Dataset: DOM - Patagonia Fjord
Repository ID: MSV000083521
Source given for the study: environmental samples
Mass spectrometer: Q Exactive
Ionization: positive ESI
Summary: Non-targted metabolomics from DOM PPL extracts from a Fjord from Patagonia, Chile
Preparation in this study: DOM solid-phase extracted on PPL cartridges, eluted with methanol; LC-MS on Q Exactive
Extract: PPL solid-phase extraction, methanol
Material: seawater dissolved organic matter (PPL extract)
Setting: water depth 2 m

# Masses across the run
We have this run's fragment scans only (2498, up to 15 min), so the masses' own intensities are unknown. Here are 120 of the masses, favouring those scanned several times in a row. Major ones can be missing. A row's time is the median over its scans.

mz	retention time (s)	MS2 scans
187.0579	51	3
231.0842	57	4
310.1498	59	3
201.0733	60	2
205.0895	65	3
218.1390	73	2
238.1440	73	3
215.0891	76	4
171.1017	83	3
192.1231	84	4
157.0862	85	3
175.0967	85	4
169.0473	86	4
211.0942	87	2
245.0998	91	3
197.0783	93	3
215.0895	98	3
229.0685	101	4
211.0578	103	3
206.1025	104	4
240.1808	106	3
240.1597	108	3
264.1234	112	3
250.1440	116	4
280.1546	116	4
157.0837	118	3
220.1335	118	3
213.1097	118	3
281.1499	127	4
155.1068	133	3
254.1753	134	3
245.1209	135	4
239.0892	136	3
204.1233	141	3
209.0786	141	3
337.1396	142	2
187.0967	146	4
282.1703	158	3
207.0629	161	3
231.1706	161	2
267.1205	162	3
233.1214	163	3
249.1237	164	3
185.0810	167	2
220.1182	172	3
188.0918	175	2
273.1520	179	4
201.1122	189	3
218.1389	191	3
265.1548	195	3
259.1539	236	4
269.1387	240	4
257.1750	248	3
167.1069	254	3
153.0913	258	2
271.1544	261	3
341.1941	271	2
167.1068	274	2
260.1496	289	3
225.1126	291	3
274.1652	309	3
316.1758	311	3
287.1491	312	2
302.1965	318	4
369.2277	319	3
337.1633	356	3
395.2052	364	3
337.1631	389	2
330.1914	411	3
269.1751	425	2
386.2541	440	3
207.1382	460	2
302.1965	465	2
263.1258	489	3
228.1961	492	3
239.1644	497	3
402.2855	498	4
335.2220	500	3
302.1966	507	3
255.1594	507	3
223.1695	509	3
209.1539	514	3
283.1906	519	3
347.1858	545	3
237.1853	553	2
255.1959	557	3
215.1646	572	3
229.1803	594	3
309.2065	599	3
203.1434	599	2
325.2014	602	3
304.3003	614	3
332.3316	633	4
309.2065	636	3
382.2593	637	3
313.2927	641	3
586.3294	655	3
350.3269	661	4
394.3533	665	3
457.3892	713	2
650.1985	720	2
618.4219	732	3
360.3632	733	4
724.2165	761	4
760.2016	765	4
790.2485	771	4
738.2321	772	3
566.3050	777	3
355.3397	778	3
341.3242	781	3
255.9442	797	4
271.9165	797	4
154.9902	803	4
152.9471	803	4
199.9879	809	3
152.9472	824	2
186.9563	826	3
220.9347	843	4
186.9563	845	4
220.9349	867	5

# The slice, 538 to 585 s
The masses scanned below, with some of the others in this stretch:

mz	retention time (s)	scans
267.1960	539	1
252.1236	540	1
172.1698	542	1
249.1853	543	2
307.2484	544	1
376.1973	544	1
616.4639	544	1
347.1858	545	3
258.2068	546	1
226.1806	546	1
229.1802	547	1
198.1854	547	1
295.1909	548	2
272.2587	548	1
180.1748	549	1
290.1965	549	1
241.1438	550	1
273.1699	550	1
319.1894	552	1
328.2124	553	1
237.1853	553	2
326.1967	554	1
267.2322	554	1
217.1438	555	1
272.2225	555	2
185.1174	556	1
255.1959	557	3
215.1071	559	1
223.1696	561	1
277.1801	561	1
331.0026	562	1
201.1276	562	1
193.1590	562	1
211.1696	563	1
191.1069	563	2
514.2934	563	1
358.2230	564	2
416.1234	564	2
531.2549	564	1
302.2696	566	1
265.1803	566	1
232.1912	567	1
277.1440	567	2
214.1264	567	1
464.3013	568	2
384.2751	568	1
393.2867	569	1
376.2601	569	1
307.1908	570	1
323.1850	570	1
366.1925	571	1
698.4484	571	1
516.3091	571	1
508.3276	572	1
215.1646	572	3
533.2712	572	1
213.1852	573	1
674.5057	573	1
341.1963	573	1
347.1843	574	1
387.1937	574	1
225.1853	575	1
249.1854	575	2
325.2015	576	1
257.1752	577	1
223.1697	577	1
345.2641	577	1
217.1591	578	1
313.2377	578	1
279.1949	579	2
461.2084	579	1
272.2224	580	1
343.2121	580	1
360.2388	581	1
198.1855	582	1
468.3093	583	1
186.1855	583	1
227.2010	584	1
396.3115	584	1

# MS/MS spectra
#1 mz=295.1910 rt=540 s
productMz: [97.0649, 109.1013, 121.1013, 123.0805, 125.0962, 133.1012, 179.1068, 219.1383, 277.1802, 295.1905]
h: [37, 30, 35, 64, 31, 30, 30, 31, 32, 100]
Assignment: Composition C17H27O4+; not identified further.
Peaks:
97.0649 = C6H9O+
109.1013 = C8H13+
125.0962 = C8H13O+
179.1068 = C11H15O2+
219.1383 = C14H19O2+ loss of C3H8O2
277.1802 = C17H25O3+ loss of H2O
295.1905 = precursor

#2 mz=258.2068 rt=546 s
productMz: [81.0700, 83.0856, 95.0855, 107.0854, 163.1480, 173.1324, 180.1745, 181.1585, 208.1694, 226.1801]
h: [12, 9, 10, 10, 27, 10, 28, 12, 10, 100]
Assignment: C14H28NO3+; most likely C14H27NO3 as [M+H]+. No structure assigned.
Candidates for C14H27NO3 [M+H]+, with the chance of each:
COC(=O)CCCCCCCCCCCC(N)=O (in silico) 0.09
14-amino-14-oxotetradecanoic acid, NC(=O)CCCCCCCCCCCCC(=O)O (in silico) 0.03
other 0.88
Peaks:
81.0700 = C6H9+
83.0856 = C6H11+
95.0855 = C7H11+
107.0854 = C8H11+
163.1480 = C12H19+
173.1324 = C13H17+
180.1745 = C12H22N+ loss of C2H6O3
181.1585 = C12H21O+ loss of C2H7NO2
208.1694 = C13H22NO+
226.1801 = C13H24NO2+ loss of CH4O

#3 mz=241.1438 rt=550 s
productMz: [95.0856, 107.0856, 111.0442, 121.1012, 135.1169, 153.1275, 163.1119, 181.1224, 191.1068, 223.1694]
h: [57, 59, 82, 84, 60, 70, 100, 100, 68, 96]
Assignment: Composition C13H21O4+; not identified further.
Peaks:
95.0856 = C7H11+
107.0856 = C8H11+
111.0442 = C6H7O2+
135.1169 = C10H15+
153.1275 = C10H17O+ loss of C3H4O3
163.1119 = C11H15O+ loss of C2H6O3
181.1224 = C11H17O2+ loss of C2H4O2
191.1068 = C12H15O2+

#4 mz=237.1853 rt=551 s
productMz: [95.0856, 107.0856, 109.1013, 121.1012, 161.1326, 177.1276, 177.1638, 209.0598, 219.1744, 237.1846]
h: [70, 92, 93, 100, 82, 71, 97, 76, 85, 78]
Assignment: Composition C15H25O2+; not identified further.
Peaks:
95.0856 = C7H11+
107.0856 = C8H11+
109.1013 = C8H13+
161.1326 = C12H17+ loss of C3H8O2
177.1276 = C12H17O+ loss of C3H8O
177.1638 = C13H21+ loss of C2H4O2
219.1744 = C15H23O+ loss of H2O
237.1846 = precursor

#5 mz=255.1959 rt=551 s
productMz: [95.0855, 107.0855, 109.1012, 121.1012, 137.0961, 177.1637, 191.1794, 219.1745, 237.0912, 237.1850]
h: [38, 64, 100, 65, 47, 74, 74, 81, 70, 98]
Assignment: Composition C15H27O3+; not identified further.
Peaks:
95.0855 = C7H11+
107.0855 = C8H11+
109.1012 = C8H13+
137.0961 = C9H13O+
177.1637 = C13H21+ loss of C2H6O3
191.1794 = C14H23+ loss of CH2O2 + H2O
219.1745 = C15H23O+ loss of 2 H2O
237.1850 = C15H25O2+ loss of H2O

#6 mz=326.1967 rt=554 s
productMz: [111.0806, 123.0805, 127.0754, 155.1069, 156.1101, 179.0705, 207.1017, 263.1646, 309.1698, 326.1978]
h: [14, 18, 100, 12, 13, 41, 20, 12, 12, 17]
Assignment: Composition C17H28NO5+; not identified further.
Peaks:
111.0806 = C7H11O+
127.0754 = C7H11O2+
155.1069 = C9H15O2+
179.0705 = C10H11O3+
207.1017 = C12H15O3+
263.1646 = C16H23O3+ loss of CH5NO2
309.1698 = C17H25O5+ loss of NH3
326.1978 = precursor

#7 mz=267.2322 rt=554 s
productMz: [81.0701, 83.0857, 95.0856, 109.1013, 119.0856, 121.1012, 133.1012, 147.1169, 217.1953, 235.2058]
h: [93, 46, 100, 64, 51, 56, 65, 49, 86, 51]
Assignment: Composition C17H31O2+; not identified further.
Peaks:
81.0701 = C6H9+
83.0857 = C6H11+
95.0856 = C7H11+
109.1013 = C8H13+
119.0856 = C9H11+
217.1953 = C16H25+
235.2058 = C16H27O+ loss of CH4O

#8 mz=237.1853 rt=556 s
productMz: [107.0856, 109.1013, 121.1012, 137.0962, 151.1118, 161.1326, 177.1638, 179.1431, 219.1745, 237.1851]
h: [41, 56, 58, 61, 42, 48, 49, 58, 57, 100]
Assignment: Composition C15H25O2+; not identified further.
Peaks:
107.0856 = C8H11+
109.1013 = C8H13+
137.0962 = C9H13O+
151.1118 = C10H15O+ loss of C5H10O
161.1326 = C12H17+ loss of C3H8O2
177.1638 = C13H21+ loss of C2H4O2
179.1431 = C12H19O+ loss of C3H6O
219.1745 = C15H23O+ loss of H2O
237.1851 = precursor

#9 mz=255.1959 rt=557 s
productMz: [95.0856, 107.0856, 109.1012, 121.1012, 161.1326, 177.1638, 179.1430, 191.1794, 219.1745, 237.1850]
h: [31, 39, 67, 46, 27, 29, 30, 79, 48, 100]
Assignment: Composition C15H27O3+; not identified further.
Peaks:
95.0856 = C7H11+
107.0856 = C8H11+
109.1012 = C8H13+
161.1326 = C12H17+
177.1638 = C13H21+ loss of C2H6O3
179.1430 = C12H19O+ loss of C3H8O2
191.1794 = C14H23+ loss of CH2O2 + H2O
219.1745 = C15H23O+ loss of 2 H2O
237.1850 = C15H25O2+ loss of H2O

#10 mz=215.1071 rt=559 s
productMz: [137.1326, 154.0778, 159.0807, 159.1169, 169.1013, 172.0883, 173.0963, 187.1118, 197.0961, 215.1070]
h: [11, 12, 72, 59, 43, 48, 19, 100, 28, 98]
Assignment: Composition C14H15O2+; not identified further.
Peaks:
154.0778 = C12H10+•
159.0807 = C11H11O+ loss of C3H4O
159.1169 = C12H15+ loss of C2O2
169.1013 = C13H13+ loss of CH2O2
172.0883 = C12H12O+•
173.0963 = C12H13O+ loss of C2H2O
187.1118 = C13H15O+ loss of CO
197.0961 = C14H13O+ loss of H2O
215.1070 = precursor

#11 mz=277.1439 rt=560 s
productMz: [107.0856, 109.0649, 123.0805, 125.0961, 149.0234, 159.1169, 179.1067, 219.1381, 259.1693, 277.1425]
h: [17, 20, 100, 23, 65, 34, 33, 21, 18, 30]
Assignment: C16H21O4+; most likely C16H20O4 as [M+H]+. No structure assigned.
Peaks:
107.0856 = C8H11+
109.0649 = C7H9O+
125.0961 = C8H13O+
149.0234 = C8H5O3+
159.1169 = C12H15+
179.1067 = C11H15O2+ loss of C5H6O2
219.1381 = C14H19O2+ loss of C2H2O2
277.1425 = precursor

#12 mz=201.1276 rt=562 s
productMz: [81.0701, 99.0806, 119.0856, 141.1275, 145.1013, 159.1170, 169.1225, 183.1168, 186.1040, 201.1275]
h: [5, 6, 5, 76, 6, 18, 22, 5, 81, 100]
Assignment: Composition C14H17O+; not identified further.
Peaks:
81.0701 = C6H9+
99.0806 = C6H11O+
119.0856 = C9H11+ loss of C5H6O
145.1013 = C11H13+ loss of C3H4O
159.1170 = C12H15+ loss of C2H2O
183.1168 = C14H15+ loss of H2O
186.1040 = C13H14O+•
201.1275 = precursor

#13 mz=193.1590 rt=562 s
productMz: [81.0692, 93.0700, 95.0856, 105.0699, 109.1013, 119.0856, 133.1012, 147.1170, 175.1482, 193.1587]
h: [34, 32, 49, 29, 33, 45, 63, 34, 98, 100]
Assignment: Composition C13H21O+; not identified further. Possibly formed in the source.
Peaks:
81.0692 = C6H9+
93.0700 = C7H9+
95.0856 = C7H11+ loss of C6H10O
105.0699 = C8H9+ loss of C5H12O
109.1013 = C8H13+ loss of C5H8O
119.0856 = C9H11+ loss of C4H10O
147.1170 = C11H15+ loss of C2H6O
175.1482 = C13H19+ loss of H2O
193.1587 = precursor

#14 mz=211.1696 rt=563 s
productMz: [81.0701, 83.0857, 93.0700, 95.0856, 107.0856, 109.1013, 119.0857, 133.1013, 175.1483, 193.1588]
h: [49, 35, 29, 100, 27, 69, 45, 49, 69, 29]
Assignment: Composition C13H23O2+; not identified further.
Peaks:
81.0701 = C6H9+
83.0857 = C6H11+
93.0700 = C7H9+
95.0856 = C7H11+
107.0856 = C8H11+
109.1013 = C8H13+
175.1483 = C13H19+ loss of 2 H2O
193.1588 = C13H21O+ loss of H2O

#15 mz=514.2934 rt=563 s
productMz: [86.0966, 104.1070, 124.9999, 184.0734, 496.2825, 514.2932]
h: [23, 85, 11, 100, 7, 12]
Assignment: Level 3: LPC 18:5 | C26H44NO7P | [M+H]+.
Peaks:
86.0966 = C5H12N+
104.1070 = C5H14NO+
124.9999 = C2H6O4P+
184.0734 = C5H15NO4P+
496.2825 = C26H43NO6P+ loss of H2O
514.2932 = precursor

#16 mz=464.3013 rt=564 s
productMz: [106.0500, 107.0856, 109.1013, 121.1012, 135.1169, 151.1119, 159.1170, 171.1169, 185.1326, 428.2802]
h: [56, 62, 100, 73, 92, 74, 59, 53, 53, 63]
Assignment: Composition C26H42NO6+; not identified further.
Peaks:
106.0500 = C3H8NO3+
107.0856 = C8H11+
109.1013 = C8H13+
135.1169 = C10H15+
151.1119 = C10H15O+
159.1170 = C12H15+
171.1169 = C13H15+
185.1326 = C14H17+
428.2802 = C26H38NO4+ loss of 2 H2O

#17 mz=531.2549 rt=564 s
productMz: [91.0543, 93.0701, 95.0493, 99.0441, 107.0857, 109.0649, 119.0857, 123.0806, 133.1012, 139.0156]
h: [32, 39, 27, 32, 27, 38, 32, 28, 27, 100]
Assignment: Tentative formulas, best first: C26H44O7PS+ 0.10. Fragments with one fitting formula: 119.0857 C9H11+, 109.0649 C7H9O+, 107.0857 C8H11+, 99.0441 C5H7O2+, 95.0493 C6H7O+, 93.0701 C7H9+, 91.0543 C7H7+. Often a marker: 91.0543 (benzyl or tropylium); isomers are possible.

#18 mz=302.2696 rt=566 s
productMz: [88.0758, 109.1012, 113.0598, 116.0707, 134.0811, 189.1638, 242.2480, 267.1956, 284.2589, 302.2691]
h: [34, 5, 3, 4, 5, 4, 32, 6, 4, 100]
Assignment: Composition C17H36NO3+; not identified further.
Peaks:
88.0758 = C4H10NO+
109.1012 = C8H13+
113.0598 = C6H9O2+
116.0707 = C5H10NO2+
134.0811 = C5H12NO3+
189.1638 = C14H21+
242.2480 = C15H32NO+ loss of C2H4O2
284.2589 = C17H34NO2+ loss of H2O
302.2691 = precursor

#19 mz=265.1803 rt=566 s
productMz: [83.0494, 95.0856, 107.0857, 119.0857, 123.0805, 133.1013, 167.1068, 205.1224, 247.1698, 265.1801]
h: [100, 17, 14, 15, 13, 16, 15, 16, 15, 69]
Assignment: Composition C16H25O3+; not identified further.
Peaks:
83.0494 = C5H7O+
95.0856 = C7H11+
107.0857 = C8H11+
119.0857 = C9H11+
167.1068 = C10H15O2+ loss of C6H10O
205.1224 = C13H17O2+ loss of C3H8O
247.1698 = C16H23O2+ loss of H2O
265.1801 = precursor

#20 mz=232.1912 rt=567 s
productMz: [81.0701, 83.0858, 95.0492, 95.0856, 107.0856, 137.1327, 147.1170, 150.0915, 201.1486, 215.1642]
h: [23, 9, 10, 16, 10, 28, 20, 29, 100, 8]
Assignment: C12H26NO3+; most likely C12H22O3 as [M+NH4]+. No structure assigned.
Candidates for C12H22O3 [M+NH4]+, with the chance of each:
Methyl 10-oxoundecanoate, COC(=O)CCCCCCCCC(C)=O 0.12
other 0.88
Peaks:
81.0701 = C6H9+
83.0858 = C6H11+
95.0492 = C6H7O+
95.0856 = C7H11+
107.0856 = C8H11+
137.1327 = C10H17+
147.1170 = C11H15+
201.1486 = C11H21O3+ loss of CH5N
215.1642 = C12H23O3+ loss of NH3

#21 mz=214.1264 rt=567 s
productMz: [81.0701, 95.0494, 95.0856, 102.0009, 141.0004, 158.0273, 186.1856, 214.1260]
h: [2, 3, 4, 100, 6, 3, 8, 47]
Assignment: C11H19NOS, seen as [M+H]+; assigned to Octhilinone, CCCCCCCCn1sccc1=O.
Candidates for C11H19NOS [M+H]+, with the chance of each:
Octhilinone, CCCCCCCCn1sccc1=O 0.91
other 0.09
Peaks:
102.0009 = C3H4NOS+
214.1260 = precursor

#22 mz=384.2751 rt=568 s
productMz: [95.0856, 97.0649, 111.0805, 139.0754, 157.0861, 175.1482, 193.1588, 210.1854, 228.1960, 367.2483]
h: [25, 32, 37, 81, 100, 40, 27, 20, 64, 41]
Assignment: Composition C21H38NO5+; not identified further.
Peaks:
95.0856 = C7H11+
97.0649 = C6H9O+
111.0805 = C7H11O+
139.0754 = C8H11O2+
157.0861 = C8H13O3+
175.1482 = C13H19+
193.1588 = C13H21O+
210.1854 = C13H24NO+
228.1960 = C13H26NO2+
367.2483 = C21H35O5+ loss of NH3

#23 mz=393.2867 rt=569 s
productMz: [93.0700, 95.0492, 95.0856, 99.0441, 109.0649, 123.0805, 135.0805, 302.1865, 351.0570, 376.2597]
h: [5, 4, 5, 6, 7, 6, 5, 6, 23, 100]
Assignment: Tentative composition C21H37N4O3+.
Peaks:
93.0700 = C7H9+
95.0492 = C6H7O+
95.0856 = C7H11+
99.0441 = C5H7O2+
109.0649 = C7H9O+
376.2597 = C21H34N3O3+ loss of NH3

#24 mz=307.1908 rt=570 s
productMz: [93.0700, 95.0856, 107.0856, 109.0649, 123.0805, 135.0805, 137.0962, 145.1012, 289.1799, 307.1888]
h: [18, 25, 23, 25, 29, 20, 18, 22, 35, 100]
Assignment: Composition C18H27O4+; not identified further.
Peaks:
93.0700 = C7H9+
95.0856 = C7H11+
107.0856 = C8H11+
109.0649 = C7H9O+
137.0962 = C9H13O+
145.1012 = C11H13+
289.1799 = C18H25O3+ loss of H2O
307.1888 = precursor

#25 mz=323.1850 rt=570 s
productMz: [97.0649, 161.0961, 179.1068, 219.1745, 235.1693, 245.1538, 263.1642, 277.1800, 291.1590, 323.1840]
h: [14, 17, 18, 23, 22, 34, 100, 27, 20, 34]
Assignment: Composition C18H27O5+; not identified further.
Peaks:
97.0649 = C6H9O+
161.0961 = C11H13O+
179.1068 = C11H15O2+
219.1745 = C15H23O+
235.1693 = C15H23O2+ loss of C3H4O3
245.1538 = C16H21O2+ loss of C2H6O3
263.1642 = C16H23O3+ loss of C2H4O2
277.1800 = C17H25O3+ loss of CH2O2
291.1590 = C17H23O4+ loss of CH4O
323.1840 = precursor

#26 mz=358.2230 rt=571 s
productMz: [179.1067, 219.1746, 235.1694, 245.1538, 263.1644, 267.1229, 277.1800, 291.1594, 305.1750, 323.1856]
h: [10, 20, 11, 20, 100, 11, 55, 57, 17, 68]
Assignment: C18H32NO6+; most likely C18H28O6 as [M+NH4]+. No structure assigned.
Peaks:
179.1067 = C11H15O2+
219.1746 = C15H23O+
235.1694 = C15H23O2+
245.1538 = C16H21O2+
263.1644 = C16H23O3+
277.1800 = C17H25O3+
291.1594 = C17H23O4+
305.1750 = C18H25O4+ loss of 2 H2O + NH3
323.1856 = C18H27O5+ loss of H2O + NH3

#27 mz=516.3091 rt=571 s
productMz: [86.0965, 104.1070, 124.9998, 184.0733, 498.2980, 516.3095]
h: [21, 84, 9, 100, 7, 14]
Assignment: Level 3: LPC 18:4 | C26H46NO7P | [M+H]+.
Peaks:
86.0965 = C5H12N+
104.1070 = C5H14NO+
124.9998 = C2H6O4P+
184.0733 = C5H15NO4P+
498.2980 = C26H45NO6P+ loss of H2O
516.3095 = precursor

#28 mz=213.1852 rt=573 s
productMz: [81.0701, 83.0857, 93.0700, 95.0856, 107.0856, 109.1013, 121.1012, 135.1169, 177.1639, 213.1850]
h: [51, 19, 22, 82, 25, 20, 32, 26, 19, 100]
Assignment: C13H25O2+; most likely C13H24O2 as [M+H]+. No structure assigned.
Peaks:
81.0701 = C6H9+
83.0857 = C6H11+
93.0700 = C7H9+
95.0856 = C7H11+
107.0856 = C8H11+
109.1013 = C8H13+
135.1169 = C10H15+
177.1639 = C13H21+ loss of 2 H2O
213.1850 = precursor

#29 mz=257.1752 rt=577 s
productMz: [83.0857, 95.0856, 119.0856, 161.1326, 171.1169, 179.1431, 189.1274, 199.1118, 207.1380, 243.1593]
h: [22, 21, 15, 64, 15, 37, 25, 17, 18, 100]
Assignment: A weak lead: FA 13:2;O2 methyl ester, C14H24O4, [M+H]+.
Peaks:
83.0857 = C6H11+
95.0856 = C7H11+
119.0856 = C9H11+
161.1326 = C12H17+
171.1169 = C13H15+
179.1431 = C12H19O+ loss of C2H6O3
189.1274 = C13H17O+
207.1380 = C13H19O2+
243.1593 = C13H23O4+ loss of CH2

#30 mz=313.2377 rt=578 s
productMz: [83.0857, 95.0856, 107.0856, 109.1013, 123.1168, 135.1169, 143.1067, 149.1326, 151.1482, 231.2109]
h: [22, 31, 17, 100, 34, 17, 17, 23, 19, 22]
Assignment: Composition C18H33O4+; not identified further.
Peaks:
83.0857 = C6H11+
95.0856 = C7H11+
107.0856 = C8H11+
109.1013 = C8H13+
123.1168 = C9H15+
135.1169 = C10H15+
143.1067 = C8H15O2+
149.1326 = C11H17+
151.1482 = C11H19+
231.2109 = C17H27+

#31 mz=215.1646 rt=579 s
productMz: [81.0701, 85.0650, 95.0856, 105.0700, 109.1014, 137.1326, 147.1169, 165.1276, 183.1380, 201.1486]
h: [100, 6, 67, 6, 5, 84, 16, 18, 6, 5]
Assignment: C12H23O3+; most likely C12H22O3 as [M+H]+. No structure assigned.
Peaks:
81.0701 = C6H9+
85.0650 = C5H9O+
95.0856 = C7H11+
105.0700 = C8H9+
109.1014 = C8H13+
137.1326 = C10H17+ loss of C2H6O3
147.1169 = C11H15+
165.1276 = C11H17O+
183.1380 = C11H19O2+ loss of CH4O
201.1486 = C11H21O3+ loss of CH2

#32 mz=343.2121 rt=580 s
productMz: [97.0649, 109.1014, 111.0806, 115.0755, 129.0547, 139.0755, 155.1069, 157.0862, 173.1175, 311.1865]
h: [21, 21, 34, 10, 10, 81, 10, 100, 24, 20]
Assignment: Composition C18H31O6+; not identified further.
Peaks:
97.0649 = C6H9O+
109.1014 = C8H13+
111.0806 = C7H11O+
115.0755 = C6H11O2+
129.0547 = C6H9O3+
139.0755 = C8H11O2+
155.1069 = C9H15O2+
157.0862 = C8H13O3+
173.1175 = C9H17O3+
311.1865 = C17H27O5+ loss of CH4O

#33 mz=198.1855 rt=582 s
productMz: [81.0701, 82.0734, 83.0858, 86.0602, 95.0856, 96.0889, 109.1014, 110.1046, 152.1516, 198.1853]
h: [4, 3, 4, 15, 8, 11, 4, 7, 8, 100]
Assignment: C12H24NO+; most likely C12H23NO as [M+H]+. No structure assigned.
Candidates for C12H23NO [M+H]+, with the chance of each:
Azacyclotridecan-2-one, O=C1CCCCCCCCCCCN1 0.31
other 0.69
Peaks:
81.0701 = C6H9+
83.0858 = C6H11+
86.0602 = C4H8NO+
95.0856 = C7H11+
109.1014 = C8H13+ loss of C4H11NO
198.1853 = precursor

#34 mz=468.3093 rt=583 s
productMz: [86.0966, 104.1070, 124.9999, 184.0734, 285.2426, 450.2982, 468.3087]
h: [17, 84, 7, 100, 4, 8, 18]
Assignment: lysophosphatidylcholine; LPC 14:0; C22H46NO7P; [M+H]+.
Peaks:
86.0966 = C5H12N+
104.1070 = C5H14NO+
124.9999 = C2H6O4P+
184.0734 = C5H15NO4P+
450.2982 = C22H45NO6P+ loss of H2O
468.3087 = precursor

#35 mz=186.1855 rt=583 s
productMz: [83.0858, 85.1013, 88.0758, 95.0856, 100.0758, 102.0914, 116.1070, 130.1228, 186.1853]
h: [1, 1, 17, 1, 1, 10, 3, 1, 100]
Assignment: C11H24NO+; most likely C11H23NO as [M+H]+. No structure assigned.
Candidates for C11H23NO [M+H]+, with the chance of each:
undecanamide, CCCCCCCCCCC(N)=O 0.49
other 0.51
Peaks:
83.0858 = C6H11+
85.1013 = C6H13+
88.0758 = C4H10NO+ loss of C7H14
100.0758 = C5H10NO+ loss of C6H14
102.0914 = C5H12NO+ loss of C6H12
116.1070 = C6H14NO+ loss of C5H10
130.1228 = C7H16NO+ loss of C4H8
186.1853 = precursor

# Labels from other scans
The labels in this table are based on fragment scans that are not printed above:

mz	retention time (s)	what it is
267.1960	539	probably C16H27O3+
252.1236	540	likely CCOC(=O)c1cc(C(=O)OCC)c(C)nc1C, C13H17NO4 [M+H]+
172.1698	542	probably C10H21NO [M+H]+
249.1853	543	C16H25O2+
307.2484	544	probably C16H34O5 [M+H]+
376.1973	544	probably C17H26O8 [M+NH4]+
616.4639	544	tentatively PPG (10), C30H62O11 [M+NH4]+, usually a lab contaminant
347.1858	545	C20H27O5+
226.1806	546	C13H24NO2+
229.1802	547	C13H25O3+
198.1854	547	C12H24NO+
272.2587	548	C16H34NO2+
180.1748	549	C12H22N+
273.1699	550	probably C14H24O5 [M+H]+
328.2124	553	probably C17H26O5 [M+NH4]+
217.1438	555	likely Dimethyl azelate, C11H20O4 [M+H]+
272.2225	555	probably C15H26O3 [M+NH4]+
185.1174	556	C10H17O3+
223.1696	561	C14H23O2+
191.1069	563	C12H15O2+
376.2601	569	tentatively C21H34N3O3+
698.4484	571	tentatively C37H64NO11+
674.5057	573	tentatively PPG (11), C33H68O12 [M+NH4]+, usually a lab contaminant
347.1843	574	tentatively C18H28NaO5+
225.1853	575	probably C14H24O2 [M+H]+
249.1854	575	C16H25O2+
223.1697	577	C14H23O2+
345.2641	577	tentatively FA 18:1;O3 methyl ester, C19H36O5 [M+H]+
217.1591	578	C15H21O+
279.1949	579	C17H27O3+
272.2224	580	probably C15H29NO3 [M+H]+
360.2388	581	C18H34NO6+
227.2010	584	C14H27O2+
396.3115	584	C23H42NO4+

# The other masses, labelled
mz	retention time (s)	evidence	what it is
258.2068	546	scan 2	probably C14H27NO3 [M+H]+
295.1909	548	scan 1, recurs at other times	C17H27O4+ (perhaps background, or a peak's tail)
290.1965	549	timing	probably [M+NH4]+ of the molecule that gives 273.1699 (C14H24O5)
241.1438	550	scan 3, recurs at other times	C13H21O4+ (perhaps background, or a peak's tail)
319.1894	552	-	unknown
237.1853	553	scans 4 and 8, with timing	probably [M+H-H2O]+ of the molecule that gives 272.2225 (C15H26O3)
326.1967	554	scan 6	C17H28NO5+
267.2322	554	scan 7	C17H31O2+
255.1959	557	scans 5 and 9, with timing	probably [M+H]+ of the molecule that gives 272.2225 (C15H26O3)
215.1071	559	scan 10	C14H15O2+
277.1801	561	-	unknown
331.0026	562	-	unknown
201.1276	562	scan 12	C14H17O+
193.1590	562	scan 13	C13H21O+
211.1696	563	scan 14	C13H23O2+
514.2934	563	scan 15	LPC 18:5, C26H44NO7P [M+H]+
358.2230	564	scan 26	probably C18H28O6 [M+NH4]+
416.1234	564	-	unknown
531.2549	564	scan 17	unknown
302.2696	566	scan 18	C17H36NO3+
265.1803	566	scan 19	C16H25O3+
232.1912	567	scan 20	probably C12H22O3 [M+NH4]+
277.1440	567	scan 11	probably C16H20O4 [M+H]+
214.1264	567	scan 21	Octhilinone, C11H19NOS [M+H]+, usually a lab contaminant
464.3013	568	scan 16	C26H42NO6+
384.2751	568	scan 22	C21H38NO5+
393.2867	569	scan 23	tentatively C21H37N4O3+
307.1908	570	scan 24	C18H27O4+
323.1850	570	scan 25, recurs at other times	C18H27O5+ (perhaps background, or a peak's tail)
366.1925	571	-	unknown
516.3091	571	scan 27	LPC 18:4, C26H46NO7P [M+H]+
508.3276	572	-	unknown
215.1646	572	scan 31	probably C12H22O3 [M+H]+
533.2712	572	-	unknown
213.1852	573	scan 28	probably C13H24O2 [M+H]+
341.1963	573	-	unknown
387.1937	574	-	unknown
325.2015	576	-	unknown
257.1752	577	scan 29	tentatively FA 13:2;O2 methyl ester, C14H24O4 [M+H]+
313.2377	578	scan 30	C18H33O4+
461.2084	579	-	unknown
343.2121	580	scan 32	C18H31O6+
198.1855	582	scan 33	probably C12H23NO [M+H]+
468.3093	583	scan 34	LPC 14:0, C22H46NO7P [M+H]+
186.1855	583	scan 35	probably C11H23NO [M+H]+

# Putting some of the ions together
- At 550 s, 2 masses probably come from one molecule, C14H24O5: 273.1699 [M+H]+ and 290.1965 [M+NH4]+.
- At 555 s, 3 masses probably come from one molecule, C15H26O3: 272.2225 [M+NH4]+, 255.1959 [M+H]+ and 237.1853 [M+H-H2O]+.